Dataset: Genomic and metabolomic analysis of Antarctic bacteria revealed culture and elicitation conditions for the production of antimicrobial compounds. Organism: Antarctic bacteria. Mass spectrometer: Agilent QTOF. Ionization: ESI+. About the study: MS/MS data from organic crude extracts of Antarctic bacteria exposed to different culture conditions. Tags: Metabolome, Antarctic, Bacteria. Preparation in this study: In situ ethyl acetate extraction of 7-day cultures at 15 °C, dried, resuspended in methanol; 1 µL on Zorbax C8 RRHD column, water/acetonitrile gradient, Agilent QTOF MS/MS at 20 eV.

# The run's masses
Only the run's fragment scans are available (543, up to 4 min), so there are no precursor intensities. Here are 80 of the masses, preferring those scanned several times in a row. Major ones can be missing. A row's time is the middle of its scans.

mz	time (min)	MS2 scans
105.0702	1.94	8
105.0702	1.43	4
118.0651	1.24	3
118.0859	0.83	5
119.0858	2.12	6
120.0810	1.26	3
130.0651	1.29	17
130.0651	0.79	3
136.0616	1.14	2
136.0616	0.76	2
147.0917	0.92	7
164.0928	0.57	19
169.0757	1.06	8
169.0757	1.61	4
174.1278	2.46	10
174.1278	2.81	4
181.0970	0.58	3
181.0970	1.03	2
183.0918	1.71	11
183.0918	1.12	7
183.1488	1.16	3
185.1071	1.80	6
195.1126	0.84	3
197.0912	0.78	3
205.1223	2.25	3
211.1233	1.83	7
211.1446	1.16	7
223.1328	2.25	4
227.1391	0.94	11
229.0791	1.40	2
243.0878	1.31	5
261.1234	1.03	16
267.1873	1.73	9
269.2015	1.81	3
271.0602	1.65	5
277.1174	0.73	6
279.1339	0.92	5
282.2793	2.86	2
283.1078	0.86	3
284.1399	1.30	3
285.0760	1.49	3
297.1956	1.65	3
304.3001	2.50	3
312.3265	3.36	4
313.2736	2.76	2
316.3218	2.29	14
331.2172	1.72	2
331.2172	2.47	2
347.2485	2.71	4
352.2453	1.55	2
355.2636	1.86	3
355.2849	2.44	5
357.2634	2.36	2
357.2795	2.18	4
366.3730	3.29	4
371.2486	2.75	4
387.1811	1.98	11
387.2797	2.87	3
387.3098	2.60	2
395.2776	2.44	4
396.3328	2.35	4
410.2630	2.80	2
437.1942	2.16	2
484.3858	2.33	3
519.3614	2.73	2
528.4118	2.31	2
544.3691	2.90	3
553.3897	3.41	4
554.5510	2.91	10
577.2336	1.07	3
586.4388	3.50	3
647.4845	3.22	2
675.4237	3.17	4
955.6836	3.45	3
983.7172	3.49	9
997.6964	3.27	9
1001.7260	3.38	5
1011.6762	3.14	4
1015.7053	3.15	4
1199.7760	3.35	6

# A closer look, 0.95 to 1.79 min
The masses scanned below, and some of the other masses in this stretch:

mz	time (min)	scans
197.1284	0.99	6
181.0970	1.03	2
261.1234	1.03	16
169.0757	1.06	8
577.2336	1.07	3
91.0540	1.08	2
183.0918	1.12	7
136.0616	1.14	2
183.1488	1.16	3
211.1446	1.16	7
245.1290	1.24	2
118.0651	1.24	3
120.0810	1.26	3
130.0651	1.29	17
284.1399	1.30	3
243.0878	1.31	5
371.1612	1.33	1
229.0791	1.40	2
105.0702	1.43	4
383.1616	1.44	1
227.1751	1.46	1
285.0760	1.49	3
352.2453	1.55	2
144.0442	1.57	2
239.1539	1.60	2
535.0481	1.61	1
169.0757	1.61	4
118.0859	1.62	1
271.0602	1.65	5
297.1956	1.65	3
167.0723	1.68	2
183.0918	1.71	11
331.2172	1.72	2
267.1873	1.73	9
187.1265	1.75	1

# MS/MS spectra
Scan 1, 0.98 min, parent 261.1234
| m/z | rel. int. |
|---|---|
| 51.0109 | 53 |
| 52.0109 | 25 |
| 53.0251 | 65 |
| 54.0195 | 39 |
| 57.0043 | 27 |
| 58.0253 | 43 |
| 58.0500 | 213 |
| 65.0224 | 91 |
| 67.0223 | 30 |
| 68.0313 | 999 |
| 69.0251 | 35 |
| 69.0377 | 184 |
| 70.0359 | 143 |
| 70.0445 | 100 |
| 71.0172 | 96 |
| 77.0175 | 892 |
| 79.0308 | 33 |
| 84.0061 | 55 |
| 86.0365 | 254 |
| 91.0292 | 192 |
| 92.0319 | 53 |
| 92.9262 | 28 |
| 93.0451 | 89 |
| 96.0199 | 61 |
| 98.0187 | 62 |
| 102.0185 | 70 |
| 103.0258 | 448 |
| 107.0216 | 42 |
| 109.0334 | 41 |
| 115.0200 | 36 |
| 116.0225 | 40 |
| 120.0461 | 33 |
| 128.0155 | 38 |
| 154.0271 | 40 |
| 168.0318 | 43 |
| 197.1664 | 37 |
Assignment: Ion formula C14H17N2O3+; adduct and structure open. This scan alone may not settle the call. Some main peaks are unassigned, so the spectrum may be mixed.

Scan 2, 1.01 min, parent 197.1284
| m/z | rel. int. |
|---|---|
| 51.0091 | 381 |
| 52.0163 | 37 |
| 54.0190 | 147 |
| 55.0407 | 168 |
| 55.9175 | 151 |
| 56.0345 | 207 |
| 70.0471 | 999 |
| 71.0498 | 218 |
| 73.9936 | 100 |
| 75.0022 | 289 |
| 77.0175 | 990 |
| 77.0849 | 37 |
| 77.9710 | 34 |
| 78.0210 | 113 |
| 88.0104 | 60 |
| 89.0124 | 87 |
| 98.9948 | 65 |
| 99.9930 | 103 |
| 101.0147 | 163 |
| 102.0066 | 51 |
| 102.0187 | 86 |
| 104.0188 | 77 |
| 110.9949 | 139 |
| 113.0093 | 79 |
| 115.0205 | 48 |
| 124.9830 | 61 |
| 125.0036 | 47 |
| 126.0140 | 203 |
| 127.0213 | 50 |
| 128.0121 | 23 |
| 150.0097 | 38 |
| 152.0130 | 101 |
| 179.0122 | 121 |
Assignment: Tentative composition C10H17N2O2+. This scan alone may not settle the call. Some main peaks are unassigned, so the spectrum may be mixed.

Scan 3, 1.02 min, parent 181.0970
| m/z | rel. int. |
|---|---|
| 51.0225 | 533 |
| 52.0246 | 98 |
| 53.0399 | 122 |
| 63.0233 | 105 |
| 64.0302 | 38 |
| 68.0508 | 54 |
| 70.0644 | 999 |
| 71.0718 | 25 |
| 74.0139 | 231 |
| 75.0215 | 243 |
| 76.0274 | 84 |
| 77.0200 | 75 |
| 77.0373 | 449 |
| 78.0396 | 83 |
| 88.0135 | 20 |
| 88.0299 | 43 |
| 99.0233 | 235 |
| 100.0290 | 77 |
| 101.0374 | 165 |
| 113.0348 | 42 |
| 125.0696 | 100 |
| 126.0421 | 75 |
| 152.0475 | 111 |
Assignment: Tentative composition C9H13N2O2+. This scan alone may not settle the call.
Peak formulas, by exact mass: 125.0696 C6H9N2O+ (loss of C3H4O); 113.0348 C4H5N2O2+ (loss of C5H8); 101.0374 C8H5+; 77.0373 C6H5+; 70.0644 C4H8N+; 68.0508 C4H6N+; 63.0233 C5H3+; 53.0399 C4H5+; 51.0225 C4H3+

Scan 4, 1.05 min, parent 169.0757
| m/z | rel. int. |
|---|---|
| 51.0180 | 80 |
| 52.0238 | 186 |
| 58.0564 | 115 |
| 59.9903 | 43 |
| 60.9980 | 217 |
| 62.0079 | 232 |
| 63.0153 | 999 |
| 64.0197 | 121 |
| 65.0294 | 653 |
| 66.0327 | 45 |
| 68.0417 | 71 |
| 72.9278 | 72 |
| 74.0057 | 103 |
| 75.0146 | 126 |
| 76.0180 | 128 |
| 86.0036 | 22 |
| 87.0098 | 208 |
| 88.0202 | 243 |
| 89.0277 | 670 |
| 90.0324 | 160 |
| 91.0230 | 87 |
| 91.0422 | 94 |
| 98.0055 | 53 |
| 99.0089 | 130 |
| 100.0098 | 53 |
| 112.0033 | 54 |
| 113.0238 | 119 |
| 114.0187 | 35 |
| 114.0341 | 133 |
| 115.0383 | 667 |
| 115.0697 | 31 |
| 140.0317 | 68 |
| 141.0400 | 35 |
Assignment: Ion formula C11H9N2+; adduct and structure open. This scan alone may not settle the call. Some main peaks are unassigned, so the spectrum may be mixed.

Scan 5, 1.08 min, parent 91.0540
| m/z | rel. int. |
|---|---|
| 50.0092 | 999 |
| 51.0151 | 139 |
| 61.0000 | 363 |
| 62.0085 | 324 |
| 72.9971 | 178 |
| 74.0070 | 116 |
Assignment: Tentative composition C7H7+. This scan alone may not settle the call. Some main peaks are unassigned, so the spectrum may be mixed.

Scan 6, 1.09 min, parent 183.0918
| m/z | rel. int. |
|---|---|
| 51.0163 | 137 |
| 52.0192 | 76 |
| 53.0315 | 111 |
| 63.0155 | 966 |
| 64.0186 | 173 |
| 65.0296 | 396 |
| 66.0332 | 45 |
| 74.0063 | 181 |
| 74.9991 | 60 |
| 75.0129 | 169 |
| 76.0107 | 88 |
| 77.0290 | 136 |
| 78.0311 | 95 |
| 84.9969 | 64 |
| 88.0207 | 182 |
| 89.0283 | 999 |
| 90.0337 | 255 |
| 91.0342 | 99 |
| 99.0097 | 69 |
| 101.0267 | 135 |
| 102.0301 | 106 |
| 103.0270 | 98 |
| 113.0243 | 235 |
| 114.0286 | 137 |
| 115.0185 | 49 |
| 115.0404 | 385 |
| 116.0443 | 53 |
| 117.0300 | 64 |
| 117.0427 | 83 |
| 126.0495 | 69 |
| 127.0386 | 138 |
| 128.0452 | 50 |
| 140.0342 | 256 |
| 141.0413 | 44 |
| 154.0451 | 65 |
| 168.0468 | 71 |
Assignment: Tentative composition C12H11N2+. This scan alone may not settle the call. Some main peaks are unassigned, so the spectrum may be mixed.

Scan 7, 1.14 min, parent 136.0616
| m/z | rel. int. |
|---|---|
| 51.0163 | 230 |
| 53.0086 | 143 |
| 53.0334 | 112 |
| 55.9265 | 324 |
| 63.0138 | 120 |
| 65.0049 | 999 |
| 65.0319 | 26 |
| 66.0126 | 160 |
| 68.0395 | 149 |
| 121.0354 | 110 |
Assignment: Tentative composition C5H6N5+. This scan alone may not settle the call. Some main peaks are unassigned, so the spectrum may be mixed.

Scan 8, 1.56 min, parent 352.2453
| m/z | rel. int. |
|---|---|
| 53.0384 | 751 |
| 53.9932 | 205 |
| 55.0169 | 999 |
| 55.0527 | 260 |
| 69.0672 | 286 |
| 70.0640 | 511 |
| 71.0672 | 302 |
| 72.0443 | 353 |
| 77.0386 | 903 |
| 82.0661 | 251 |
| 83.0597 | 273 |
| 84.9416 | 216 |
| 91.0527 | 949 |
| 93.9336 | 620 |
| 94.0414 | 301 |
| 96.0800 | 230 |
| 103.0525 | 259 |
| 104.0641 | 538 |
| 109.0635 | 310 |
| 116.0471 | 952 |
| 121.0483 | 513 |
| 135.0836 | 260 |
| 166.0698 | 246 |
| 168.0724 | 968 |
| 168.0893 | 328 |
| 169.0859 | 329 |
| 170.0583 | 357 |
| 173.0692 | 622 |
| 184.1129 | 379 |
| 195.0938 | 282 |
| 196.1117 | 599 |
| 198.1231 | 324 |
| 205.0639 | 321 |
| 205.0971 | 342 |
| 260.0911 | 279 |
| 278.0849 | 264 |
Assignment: Fragments with one fitting formula: 82.0661 C5H8N+, 77.0386 C6H5+, 72.0443 C3H6NO+, 70.0640 C4H8N+, 55.0527 C4H7+, 55.0169 C3H3O+. Possible markers: 70.0640 (proline immonium).

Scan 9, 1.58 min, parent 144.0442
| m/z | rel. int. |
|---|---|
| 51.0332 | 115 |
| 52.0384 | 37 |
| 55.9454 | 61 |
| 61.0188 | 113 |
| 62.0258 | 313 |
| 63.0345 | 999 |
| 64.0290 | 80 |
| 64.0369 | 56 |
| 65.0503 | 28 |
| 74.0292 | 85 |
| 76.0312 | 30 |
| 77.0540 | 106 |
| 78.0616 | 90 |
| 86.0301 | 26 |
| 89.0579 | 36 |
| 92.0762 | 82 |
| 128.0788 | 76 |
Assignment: Ion formula C9H6NO+; adduct and structure open. This scan alone may not settle the call. Some main peaks are unassigned, so the spectrum may be mixed.

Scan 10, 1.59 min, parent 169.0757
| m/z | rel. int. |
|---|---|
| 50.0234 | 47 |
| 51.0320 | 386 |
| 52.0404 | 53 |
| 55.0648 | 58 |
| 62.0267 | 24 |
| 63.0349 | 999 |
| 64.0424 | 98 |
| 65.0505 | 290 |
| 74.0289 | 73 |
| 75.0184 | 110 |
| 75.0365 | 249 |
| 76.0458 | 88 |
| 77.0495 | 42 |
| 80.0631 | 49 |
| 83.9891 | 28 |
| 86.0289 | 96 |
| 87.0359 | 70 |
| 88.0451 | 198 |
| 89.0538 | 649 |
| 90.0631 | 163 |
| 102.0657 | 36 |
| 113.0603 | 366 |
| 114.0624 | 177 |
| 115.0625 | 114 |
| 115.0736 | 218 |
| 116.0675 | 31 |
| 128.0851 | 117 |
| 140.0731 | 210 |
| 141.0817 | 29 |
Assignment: Ion formula C11H9N2+; adduct and structure open. This scan alone may not settle the call. Some main peaks are unassigned, so the spectrum may be mixed.

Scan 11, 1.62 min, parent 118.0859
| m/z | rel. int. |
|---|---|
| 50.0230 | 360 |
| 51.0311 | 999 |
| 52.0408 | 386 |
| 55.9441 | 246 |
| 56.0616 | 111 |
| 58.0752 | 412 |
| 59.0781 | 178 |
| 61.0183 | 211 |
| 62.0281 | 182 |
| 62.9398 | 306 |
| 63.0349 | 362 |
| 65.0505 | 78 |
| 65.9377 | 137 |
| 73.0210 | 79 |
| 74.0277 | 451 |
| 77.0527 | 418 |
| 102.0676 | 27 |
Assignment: Ion formula C5H12NO2+; adduct and structure open. Some main peaks are unassigned, so the spectrum may be mixed.

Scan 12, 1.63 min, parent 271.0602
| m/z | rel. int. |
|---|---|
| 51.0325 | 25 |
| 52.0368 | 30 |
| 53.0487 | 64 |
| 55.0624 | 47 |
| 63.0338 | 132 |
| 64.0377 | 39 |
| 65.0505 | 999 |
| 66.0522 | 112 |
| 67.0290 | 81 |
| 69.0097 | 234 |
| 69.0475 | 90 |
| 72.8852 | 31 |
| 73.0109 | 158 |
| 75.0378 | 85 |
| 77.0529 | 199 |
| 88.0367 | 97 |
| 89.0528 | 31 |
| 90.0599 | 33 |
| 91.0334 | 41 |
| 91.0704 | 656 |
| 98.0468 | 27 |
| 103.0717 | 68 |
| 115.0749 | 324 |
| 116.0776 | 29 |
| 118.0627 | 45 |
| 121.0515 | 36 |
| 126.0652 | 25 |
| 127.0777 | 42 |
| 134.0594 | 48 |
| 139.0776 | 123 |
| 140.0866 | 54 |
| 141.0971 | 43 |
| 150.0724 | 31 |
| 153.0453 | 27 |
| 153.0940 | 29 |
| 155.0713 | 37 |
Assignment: Ion formula C15H11O5+; adduct and structure open. This scan alone may not settle the call. Some main peaks are unassigned, so the spectrum may be mixed.

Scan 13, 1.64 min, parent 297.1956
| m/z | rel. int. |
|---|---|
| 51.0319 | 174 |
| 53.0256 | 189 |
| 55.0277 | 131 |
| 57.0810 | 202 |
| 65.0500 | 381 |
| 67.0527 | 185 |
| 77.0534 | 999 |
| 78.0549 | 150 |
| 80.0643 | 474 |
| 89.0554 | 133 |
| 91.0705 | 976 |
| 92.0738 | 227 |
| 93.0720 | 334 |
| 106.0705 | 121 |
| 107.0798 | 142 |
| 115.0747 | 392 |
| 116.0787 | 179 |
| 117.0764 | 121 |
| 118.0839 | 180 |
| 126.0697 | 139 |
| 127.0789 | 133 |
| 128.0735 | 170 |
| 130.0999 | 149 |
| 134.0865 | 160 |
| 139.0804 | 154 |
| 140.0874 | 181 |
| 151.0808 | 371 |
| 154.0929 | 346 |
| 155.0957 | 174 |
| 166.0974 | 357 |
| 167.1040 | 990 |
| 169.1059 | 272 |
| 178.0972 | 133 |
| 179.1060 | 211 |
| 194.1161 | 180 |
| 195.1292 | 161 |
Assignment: Tentative composition C19H25N2O+. This scan alone may not settle the call. Some main peaks are unassigned, so the spectrum may be mixed.

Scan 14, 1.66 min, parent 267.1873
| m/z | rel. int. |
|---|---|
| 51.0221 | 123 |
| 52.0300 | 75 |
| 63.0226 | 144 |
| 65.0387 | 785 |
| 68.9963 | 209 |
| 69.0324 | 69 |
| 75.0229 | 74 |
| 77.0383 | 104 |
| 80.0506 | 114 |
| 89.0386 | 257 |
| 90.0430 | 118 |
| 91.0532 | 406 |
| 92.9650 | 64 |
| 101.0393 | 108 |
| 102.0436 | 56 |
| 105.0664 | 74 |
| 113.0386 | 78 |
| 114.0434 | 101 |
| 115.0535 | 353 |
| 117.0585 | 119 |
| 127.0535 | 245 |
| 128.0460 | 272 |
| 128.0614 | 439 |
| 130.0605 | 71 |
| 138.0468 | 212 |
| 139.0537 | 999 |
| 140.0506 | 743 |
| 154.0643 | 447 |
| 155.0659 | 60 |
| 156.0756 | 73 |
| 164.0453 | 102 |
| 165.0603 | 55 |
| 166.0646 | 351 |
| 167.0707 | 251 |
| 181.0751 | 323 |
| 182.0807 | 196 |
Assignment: Reads as calcium adduct ion (CaC14H29NO+).

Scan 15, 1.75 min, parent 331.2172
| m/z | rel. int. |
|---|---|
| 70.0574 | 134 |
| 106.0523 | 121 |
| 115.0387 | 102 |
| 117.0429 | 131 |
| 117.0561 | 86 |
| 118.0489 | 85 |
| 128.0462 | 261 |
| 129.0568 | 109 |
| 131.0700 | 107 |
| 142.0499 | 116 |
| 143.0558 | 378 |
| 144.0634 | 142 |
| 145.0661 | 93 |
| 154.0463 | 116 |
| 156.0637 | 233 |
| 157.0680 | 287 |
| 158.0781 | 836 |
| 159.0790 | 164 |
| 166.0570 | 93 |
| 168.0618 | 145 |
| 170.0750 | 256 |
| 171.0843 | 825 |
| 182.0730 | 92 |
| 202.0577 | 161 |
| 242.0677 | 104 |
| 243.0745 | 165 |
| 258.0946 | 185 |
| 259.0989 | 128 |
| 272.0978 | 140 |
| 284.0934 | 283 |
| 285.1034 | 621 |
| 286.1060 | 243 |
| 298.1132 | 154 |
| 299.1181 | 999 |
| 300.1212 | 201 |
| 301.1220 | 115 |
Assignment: Tentative composition C23H27N2+. This scan alone may not settle the call. Some main peaks are unassigned, so the spectrum may be mixed.

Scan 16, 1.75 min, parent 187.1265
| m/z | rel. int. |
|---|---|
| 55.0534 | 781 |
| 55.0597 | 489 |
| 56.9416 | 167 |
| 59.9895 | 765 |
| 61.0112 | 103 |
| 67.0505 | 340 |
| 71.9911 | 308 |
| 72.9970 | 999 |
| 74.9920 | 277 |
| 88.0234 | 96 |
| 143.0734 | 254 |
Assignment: Likely formula C9H18N2S ([M+H]+, ion C9H19N2S+). This scan alone may not settle the call.
Peak formulas, by exact mass: 71.9911 C2H2NS+; 61.0112 C2H5S+; 59.9895 CH2NS+; 55.0534 C4H7+

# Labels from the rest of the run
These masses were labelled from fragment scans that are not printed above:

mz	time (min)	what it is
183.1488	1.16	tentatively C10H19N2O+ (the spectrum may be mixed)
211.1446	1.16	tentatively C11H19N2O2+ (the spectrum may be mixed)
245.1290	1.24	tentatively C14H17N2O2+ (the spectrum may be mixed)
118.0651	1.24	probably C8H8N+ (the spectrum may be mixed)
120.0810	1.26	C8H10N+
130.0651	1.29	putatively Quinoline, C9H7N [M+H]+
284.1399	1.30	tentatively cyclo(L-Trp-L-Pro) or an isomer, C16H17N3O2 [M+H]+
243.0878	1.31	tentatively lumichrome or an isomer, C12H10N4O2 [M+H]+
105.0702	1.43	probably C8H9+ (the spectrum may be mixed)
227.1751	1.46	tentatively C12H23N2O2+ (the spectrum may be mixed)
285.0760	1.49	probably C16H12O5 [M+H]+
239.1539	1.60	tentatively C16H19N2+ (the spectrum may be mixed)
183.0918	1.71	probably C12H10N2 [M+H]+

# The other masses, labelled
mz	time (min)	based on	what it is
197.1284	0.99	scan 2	tentatively C10H17N2O2+ (the spectrum may be mixed)
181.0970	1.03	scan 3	tentatively C9H13N2O2+
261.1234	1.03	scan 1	probably C14H17N2O3+ (the spectrum may be mixed)
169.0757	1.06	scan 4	probably C11H9N2+ (the spectrum may be mixed)
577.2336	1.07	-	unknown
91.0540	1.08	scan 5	tentatively C7H7+ (the spectrum may be mixed)
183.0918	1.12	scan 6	tentatively C12H11N2+ (the spectrum may be mixed)
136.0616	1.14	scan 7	tentatively C5H6N5+ (the spectrum may be mixed)
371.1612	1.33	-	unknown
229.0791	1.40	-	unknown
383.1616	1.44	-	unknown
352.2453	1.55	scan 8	unknown
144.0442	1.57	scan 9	probably C9H6NO+ (the spectrum may be mixed)
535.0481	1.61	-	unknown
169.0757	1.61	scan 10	probably C11H9N2+ (the spectrum may be mixed)
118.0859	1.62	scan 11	probably C5H12NO2+ (the spectrum may be mixed)
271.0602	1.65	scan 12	probably C15H11O5+ (the spectrum may be mixed)
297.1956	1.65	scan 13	tentatively C19H25N2O+ (the spectrum may be mixed)
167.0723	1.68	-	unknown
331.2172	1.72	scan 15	tentatively C23H27N2+ (the spectrum may be mixed)
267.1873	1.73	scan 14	probably a calcium adduct ion
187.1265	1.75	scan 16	probably C9H18N2S [M+H]+